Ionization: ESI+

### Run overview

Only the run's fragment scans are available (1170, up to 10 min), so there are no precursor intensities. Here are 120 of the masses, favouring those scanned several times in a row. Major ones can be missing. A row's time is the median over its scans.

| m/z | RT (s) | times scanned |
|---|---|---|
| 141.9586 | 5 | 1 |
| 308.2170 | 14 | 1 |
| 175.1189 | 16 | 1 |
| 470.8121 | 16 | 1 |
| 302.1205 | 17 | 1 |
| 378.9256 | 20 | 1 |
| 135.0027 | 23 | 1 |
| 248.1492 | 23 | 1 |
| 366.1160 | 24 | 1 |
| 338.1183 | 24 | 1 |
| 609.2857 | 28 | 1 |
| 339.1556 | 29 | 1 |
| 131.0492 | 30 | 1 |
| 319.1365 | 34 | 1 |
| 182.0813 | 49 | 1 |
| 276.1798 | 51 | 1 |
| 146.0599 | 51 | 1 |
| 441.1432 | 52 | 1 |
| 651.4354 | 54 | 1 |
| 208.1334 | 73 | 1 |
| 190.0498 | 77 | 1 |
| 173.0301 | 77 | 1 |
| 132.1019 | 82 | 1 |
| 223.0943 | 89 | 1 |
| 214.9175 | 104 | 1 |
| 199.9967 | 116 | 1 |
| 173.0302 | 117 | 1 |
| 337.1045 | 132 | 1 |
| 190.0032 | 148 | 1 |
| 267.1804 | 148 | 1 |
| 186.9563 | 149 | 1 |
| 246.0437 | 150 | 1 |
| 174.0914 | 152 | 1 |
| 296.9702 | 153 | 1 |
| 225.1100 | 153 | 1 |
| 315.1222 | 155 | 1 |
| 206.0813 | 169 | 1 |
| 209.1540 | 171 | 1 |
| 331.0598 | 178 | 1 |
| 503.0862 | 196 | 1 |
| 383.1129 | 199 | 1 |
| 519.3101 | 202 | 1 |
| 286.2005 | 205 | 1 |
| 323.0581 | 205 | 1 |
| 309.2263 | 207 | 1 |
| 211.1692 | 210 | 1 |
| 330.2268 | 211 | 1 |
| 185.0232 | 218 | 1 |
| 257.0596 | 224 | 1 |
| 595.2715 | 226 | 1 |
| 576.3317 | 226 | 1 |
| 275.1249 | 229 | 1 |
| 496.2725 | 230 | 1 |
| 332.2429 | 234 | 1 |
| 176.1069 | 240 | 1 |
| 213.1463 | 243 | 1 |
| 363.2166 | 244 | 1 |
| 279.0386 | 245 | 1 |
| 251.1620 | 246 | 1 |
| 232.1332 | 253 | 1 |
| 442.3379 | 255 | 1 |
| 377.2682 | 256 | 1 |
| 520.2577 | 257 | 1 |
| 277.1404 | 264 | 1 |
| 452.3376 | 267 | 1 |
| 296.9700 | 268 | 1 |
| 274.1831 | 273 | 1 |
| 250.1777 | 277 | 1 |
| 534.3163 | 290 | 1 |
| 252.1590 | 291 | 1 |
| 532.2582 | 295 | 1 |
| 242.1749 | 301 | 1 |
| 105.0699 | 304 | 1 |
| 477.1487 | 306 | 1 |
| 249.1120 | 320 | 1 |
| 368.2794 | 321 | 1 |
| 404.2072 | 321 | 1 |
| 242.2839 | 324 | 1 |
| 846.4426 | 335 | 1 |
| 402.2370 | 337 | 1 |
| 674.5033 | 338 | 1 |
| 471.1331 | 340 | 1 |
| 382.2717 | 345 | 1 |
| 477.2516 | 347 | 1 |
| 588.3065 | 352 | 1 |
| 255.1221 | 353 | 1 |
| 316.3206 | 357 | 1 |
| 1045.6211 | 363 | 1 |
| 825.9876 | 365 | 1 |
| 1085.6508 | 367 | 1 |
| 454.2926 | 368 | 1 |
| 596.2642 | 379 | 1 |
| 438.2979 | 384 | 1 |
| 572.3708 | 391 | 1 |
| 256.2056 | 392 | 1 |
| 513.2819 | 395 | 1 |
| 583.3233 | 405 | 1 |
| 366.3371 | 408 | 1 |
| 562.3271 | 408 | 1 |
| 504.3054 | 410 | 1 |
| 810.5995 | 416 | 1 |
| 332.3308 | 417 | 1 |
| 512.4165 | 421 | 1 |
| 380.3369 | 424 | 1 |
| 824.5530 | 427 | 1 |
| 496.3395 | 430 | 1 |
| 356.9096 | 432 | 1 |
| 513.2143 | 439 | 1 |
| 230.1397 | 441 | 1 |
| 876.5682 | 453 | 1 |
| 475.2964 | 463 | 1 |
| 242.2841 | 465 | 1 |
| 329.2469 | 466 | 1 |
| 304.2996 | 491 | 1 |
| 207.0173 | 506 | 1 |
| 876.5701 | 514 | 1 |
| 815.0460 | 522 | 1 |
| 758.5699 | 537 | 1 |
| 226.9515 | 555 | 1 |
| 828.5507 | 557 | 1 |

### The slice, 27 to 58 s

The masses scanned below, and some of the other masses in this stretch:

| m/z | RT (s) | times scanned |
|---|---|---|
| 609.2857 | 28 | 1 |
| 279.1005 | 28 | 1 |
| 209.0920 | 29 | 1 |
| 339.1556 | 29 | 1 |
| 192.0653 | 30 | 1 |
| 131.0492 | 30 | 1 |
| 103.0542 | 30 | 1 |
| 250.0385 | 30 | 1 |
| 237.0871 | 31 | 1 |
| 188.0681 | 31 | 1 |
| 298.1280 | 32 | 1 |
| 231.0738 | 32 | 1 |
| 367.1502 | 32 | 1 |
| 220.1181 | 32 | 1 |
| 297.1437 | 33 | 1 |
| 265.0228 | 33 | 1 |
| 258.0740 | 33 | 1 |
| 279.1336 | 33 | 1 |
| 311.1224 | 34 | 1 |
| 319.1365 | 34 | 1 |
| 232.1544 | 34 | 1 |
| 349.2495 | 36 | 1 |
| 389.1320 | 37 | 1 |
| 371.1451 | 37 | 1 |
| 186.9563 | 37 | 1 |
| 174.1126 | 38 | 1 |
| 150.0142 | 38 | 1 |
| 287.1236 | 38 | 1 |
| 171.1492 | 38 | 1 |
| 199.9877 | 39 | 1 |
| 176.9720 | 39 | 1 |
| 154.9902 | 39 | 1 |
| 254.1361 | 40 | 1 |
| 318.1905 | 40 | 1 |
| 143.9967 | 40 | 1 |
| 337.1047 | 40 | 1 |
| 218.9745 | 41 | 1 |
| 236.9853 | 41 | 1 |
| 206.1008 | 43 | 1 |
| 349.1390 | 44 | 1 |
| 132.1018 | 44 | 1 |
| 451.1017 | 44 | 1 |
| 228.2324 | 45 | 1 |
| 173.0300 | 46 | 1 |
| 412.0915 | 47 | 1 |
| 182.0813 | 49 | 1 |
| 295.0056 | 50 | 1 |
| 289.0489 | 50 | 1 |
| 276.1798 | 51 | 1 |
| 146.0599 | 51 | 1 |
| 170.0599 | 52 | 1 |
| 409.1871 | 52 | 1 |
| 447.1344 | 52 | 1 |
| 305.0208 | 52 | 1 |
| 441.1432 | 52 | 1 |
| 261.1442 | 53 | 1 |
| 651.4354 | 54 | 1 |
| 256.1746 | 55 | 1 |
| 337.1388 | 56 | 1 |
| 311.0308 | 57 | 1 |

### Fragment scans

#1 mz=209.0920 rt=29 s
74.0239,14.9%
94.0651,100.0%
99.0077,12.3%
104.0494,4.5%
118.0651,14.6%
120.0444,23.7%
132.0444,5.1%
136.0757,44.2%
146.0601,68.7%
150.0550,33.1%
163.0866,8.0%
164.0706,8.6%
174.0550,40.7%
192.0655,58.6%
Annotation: Putatively Kynurenine (C10H12N2O3, [M+H]+): Nc1ccccc1C(=O)CC(N)C(=O)O

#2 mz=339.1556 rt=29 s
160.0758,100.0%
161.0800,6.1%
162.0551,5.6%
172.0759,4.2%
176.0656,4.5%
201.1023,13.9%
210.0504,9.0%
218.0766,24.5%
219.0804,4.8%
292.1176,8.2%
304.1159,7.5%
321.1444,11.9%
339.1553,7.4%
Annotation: C16H23N2O6+; most likely C16H22N2O6 as [M+H]+. No structure assigned.
Candidates for C16H22N2O6 [M+H]+, with the chance of each:
- Oc1ccc2[nH]cc(CCNCC3(O)OCC(O)C(O)C3O)c2c1 0.11
- OCC1OC(O)C(NCCc2c[nH]c3ccc(O)cc23)C(O)C1O (in silico) 0.04
- OCC1OC(NCCc2c[nH]c3ccc(O)cc23)C(O)C(O)C1O (in silico) 0.04
- something else 0.81

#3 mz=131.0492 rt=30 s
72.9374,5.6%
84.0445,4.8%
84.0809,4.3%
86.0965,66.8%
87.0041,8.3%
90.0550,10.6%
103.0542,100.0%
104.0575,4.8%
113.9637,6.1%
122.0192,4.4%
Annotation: Mass differences fit CO to 103.0542. Low-mass fragments fit 103.0542 C8H7+. No confident formula. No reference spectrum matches.

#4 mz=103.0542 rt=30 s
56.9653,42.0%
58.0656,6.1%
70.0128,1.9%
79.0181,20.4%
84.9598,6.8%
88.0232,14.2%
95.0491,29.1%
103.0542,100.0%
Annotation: Tentative composition C8H7+. Possibly formed in the source. Much of the strong signal is not assigned to this ion.

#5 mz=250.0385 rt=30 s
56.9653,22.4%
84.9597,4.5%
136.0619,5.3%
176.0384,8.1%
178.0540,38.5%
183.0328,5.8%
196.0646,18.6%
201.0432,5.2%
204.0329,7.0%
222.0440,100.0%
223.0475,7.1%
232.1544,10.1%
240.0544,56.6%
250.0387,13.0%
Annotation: Reads as calcium adduct ion (CaC10H12NO4+).

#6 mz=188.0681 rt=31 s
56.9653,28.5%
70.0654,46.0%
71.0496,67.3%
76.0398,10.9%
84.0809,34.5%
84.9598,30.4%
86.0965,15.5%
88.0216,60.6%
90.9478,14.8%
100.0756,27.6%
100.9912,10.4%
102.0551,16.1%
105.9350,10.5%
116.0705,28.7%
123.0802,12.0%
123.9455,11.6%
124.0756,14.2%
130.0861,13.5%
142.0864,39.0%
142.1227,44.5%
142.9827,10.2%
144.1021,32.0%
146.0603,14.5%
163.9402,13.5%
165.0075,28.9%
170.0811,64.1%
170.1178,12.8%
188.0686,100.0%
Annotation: The ion is C9H11NNaO2+. This ion alone may not settle the call.

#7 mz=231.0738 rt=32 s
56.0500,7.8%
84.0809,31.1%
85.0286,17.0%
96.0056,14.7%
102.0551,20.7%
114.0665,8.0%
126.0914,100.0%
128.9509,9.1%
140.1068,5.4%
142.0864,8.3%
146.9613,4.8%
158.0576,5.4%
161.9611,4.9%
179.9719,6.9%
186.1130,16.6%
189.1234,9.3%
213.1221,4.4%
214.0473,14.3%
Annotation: Comes out with scan 1, and the two masses fit one molecule, C10H12N2O3, as [M+H]+ there and [M+Na]+ here. Mass differences fit NH3 to 214.0473. [M+Na]+ of C10H12N2O3, probably Kynurenine, Nc1ccccc1C(=O)CC(N)C(=O)O.
Candidates for C10H12N2O3 [M+Na]+, with the chance of each:
- Kynurenine, Nc1ccccc1C(=O)CC(N)C(=O)O 0.82
- something else 0.18

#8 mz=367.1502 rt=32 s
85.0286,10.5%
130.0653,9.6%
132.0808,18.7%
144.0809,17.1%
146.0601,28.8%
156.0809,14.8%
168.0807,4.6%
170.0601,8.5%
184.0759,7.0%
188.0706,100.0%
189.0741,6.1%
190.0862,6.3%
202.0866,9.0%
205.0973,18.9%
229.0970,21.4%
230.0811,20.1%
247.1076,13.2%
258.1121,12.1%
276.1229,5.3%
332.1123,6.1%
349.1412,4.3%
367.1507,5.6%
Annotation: Mass differences fit C6H10O5 to 205.0973. [M+H]+ of C17H22N2O7; best candidate, uncertain: Tryptophan 2-C-mannoside, NC(Cc1c(C2OC(CO)C(O)C(O)C2O)[nH]c2ccccc12)C(=O)O.
Candidates for C17H22N2O7 [M+H]+, with the chance of each:
- Tryptophan 2-C-mannoside, NC(Cc1c(C2OC(CO)C(O)C(O)C2O)[nH]c2ccccc12)C(=O)O 0.52
- 1-beta-D-Glucopyranosyl-L-tryptophan, NC(Cc1cn(C2OC(CO)C(O)C(O)C2O)c2ccccc12)C(=O)O 0.17
- something else 0.31

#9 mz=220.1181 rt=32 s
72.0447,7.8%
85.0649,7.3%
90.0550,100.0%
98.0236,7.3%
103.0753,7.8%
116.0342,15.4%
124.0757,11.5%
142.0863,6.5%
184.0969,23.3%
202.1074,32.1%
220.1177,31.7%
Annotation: [M+H]+ of pantothenic acid (C9H17NO5); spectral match. CC(C)(CO)C(O)C(=O)NCCC(=O)O

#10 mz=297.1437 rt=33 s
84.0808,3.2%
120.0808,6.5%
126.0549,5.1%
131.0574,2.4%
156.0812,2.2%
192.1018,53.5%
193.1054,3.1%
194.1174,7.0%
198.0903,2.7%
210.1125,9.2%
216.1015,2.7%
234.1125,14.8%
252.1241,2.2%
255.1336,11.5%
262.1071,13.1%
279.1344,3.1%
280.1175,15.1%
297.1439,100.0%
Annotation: Mass differences fit NH3 to 280.1175, H2O + NH3 to 262.1071, C2H2O to 255.1336. The ion is C14H21N2O5+. This scan alone may not settle the call.

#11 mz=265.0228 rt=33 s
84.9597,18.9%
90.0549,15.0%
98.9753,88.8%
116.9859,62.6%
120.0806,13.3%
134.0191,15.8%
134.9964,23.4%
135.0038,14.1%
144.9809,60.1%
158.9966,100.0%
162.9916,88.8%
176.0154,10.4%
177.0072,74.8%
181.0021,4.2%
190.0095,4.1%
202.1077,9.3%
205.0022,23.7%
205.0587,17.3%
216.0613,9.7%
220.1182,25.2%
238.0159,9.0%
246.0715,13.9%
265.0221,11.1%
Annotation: Reads as calcium adduct ion (CaC7H13O8+). This scan alone may not settle the call.

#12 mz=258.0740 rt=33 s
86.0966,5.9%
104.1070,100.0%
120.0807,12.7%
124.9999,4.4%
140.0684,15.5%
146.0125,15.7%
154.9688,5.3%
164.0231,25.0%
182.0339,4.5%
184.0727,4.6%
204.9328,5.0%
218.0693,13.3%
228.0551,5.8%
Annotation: Appears at about the same time as scan 9, and together they fit one molecule, C9H17NO5, as [M+H]+ there and [M+K]+ here. [M+K]+ of C9H17NO5; best candidate, uncertain: pantothenic acid, CC(C)(CO)C(O)C(=O)NCCC(=O)O. This ion alone may not settle the call.

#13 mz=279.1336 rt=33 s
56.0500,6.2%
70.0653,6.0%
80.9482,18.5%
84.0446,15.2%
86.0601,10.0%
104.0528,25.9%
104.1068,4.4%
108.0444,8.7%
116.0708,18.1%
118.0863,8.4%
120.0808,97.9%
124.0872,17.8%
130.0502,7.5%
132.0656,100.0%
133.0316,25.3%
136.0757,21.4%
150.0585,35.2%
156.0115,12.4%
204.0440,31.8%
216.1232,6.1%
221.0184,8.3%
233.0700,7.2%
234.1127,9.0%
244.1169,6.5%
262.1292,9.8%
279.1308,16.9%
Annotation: Likely NC(Cc1ccccc1)C(=O)N1CC(O)CC1C(=O)O or a close isomer (C14H18N2O4, [M+H]+). Class: Carboxylic acids and derivatives.

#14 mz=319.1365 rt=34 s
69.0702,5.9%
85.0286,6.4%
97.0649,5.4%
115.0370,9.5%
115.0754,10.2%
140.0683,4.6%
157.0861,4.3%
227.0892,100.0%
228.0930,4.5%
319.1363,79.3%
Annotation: C12H24NaO8+; most likely C12H24O8 as [M+Na]+. No structure assigned.

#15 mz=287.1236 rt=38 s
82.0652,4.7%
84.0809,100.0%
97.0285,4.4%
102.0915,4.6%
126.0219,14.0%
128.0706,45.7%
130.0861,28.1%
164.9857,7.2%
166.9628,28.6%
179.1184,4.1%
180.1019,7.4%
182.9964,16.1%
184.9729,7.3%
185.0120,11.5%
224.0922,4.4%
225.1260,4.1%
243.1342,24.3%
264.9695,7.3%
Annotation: Mass differences fit CO2 to 243.1342. Tentative composition C12H19N2O6+.

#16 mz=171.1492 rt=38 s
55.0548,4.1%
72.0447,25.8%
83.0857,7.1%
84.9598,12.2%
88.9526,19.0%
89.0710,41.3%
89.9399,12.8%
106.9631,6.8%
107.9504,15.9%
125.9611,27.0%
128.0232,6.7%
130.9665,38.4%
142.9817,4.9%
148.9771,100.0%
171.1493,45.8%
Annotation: Tentative composition C9H19N2O+. Much of the strong signal is not assigned to this ion.

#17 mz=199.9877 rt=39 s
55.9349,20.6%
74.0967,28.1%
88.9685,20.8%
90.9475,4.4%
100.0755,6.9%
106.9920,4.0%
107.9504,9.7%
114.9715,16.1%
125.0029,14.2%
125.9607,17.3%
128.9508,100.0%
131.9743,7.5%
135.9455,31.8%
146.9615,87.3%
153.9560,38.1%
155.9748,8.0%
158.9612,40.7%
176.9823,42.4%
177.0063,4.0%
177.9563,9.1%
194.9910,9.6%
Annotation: Reads as inorganic or metal-containing ion.

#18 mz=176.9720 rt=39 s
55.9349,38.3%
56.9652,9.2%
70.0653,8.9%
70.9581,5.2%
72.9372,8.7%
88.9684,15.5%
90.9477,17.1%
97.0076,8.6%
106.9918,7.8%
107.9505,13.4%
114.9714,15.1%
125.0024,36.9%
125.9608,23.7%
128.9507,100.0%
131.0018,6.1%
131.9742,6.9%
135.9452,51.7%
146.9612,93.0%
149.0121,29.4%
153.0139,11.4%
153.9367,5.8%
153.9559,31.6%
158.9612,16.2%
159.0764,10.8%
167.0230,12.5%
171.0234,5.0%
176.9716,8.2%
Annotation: Reads as inorganic or metal-containing ion.

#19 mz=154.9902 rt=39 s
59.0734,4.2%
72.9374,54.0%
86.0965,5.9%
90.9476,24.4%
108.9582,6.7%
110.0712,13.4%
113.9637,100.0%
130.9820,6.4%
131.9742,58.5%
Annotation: Reads as inorganic or metal-containing ion.

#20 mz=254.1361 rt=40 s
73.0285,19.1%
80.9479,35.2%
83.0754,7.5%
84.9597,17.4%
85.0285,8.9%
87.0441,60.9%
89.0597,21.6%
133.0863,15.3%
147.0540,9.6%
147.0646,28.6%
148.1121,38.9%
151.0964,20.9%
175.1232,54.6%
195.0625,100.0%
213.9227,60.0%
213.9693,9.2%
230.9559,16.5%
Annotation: Mass differences fit C3H9N to 195.0625. C11H21NNaO4+; most likely C11H21NO4 as [M+Na]+. No structure assigned. This scan alone may not settle the call.

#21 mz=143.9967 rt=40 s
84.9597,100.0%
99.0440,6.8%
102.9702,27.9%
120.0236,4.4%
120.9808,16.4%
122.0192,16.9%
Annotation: Reads as inorganic or metal-containing ion. This scan alone may not settle the call.

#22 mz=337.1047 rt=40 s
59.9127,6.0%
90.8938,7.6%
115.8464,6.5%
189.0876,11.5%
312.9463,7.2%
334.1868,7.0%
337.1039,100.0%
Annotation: The ion is C18H18NaO5+. This ion alone may not settle the call.

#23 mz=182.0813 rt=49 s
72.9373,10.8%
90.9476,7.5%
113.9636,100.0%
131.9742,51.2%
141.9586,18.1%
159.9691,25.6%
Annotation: Tentative composition C9H12NO3+. This ion alone may not settle the call. Much of the strong signal is not assigned to this ion.

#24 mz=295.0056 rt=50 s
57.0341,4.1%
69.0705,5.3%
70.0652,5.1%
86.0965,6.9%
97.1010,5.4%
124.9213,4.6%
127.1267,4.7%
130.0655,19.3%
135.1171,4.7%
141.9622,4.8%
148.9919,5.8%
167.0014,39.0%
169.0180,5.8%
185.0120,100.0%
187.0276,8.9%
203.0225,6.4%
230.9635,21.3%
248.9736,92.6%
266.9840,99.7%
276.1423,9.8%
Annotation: Low-mass fragments fit 86.0965 C5H12N+, 70.0652 C4H8N+, 69.0705 C5H9+. No confident formula. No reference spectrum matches.

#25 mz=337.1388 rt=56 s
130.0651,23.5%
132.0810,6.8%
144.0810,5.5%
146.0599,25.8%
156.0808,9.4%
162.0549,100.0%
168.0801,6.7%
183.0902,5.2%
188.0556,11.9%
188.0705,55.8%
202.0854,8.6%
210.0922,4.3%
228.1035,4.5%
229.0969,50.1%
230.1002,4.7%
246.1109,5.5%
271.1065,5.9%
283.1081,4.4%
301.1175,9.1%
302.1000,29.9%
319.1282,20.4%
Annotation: C16H21N2O6+; most likely C16H20N2O6 as [M+H]+. No structure assigned.

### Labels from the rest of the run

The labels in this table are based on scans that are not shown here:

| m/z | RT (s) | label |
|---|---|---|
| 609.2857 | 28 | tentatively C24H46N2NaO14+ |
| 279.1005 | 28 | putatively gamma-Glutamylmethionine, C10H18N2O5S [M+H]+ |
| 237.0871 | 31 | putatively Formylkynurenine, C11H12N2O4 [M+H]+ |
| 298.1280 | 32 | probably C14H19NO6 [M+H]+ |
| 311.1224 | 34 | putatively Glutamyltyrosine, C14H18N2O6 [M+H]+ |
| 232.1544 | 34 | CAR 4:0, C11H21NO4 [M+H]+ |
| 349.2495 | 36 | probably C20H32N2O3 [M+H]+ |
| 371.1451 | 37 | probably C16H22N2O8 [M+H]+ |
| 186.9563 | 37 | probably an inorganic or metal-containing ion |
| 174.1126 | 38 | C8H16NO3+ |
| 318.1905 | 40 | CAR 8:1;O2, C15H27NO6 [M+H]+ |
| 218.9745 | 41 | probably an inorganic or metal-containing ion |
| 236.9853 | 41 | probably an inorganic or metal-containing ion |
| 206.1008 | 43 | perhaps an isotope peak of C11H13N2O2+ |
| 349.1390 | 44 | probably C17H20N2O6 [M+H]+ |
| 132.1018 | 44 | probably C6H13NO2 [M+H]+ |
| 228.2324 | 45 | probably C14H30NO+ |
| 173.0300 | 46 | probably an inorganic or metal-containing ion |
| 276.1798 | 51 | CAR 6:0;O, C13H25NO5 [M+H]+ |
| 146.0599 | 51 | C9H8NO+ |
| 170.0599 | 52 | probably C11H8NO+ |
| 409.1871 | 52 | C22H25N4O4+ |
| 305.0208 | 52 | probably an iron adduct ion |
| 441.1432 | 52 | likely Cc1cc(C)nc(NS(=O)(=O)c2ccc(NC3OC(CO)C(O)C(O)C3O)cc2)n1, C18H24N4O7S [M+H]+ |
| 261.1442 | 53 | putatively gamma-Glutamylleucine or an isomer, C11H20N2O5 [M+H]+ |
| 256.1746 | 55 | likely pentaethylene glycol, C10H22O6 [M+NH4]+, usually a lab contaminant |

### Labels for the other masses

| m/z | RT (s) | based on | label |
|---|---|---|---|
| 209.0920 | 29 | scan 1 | putatively Kynurenine, C10H12N2O3 [M+H]+ |
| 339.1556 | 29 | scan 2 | probably C16H22N2O6 [M+H]+ |
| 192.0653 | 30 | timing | probably [M+H-NH3]+ of the molecule that gives 209.0920 (putatively Kynurenine) |
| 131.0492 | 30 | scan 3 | unassigned |
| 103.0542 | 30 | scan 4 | tentatively C8H7+ (the spectrum may be mixed) |
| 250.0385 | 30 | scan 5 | probably a calcium adduct ion |
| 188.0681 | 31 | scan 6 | probably C9H11NNaO2+ |
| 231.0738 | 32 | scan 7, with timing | probably [M+Na]+ of the molecule that gives 209.0920 (putatively Kynurenine) |
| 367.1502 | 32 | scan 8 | tentatively Tryptophan 2-C-mannoside, C17H22N2O7 [M+H]+ |
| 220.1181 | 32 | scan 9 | putatively pantothenic acid, C9H17NO5 [M+H]+ |
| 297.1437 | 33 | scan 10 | probably C14H21N2O5+ |
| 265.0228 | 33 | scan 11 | probably a calcium adduct ion |
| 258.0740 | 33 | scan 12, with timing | probably [M+K]+ of the molecule that gives 220.1181 (putatively pantothenic acid) |
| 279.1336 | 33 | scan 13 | likely NC(Cc1ccccc1)C(=O)N1CC(O)CC1C(=O)O or an isomer, C14H18N2O4 [M+H]+ |
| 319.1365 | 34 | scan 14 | probably C12H24O8 [M+Na]+ |
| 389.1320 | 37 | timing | probably [M+Na]+ of the molecule that gives 367.1502 (tentatively Tryptophan 2-C-mannoside) |
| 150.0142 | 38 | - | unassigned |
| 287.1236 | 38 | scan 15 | tentatively C12H19N2O6+ |
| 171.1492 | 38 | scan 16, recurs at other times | tentatively C9H19N2O+ (the spectrum may be mixed) (perhaps background, or a peak's tail) |
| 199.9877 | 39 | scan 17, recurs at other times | probably an inorganic or metal-containing ion (perhaps background, or a peak's tail) |
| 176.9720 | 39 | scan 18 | probably an inorganic or metal-containing ion |
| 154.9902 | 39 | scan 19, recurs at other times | probably an inorganic or metal-containing ion (perhaps background, or a peak's tail) |
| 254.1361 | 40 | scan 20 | probably C11H21NO4 [M+Na]+ |
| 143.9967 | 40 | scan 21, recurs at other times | probably an inorganic or metal-containing ion (perhaps background, or a peak's tail) |
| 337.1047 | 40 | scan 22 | probably C18H18NaO5+ |
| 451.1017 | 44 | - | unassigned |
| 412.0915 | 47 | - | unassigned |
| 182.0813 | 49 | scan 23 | tentatively C9H12NO3+ (the spectrum may be mixed) |
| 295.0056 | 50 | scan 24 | unassigned |
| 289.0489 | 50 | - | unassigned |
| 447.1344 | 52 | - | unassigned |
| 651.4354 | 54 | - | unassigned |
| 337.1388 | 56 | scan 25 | probably C16H20N2O6 [M+H]+ |
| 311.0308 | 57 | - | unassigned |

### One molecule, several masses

- At 29 s, 3 masses probably come from one molecule, putatively Kynurenine (C10H12N2O3): 209.0920 [M+H]+, 231.0738 [M+Na]+ and 192.0653 [M+H-NH3]+.
- At 32 s, 2 masses probably come from one molecule, tentatively Tryptophan 2-C-mannoside (C17H22N2O7): 367.1502 [M+H]+ and 389.1320 [M+Na]+.
- At 32 s, 2 masses probably come from one molecule, putatively pantothenic acid (C9H17NO5): 220.1181 [M+H]+ and 258.0740 [M+K]+.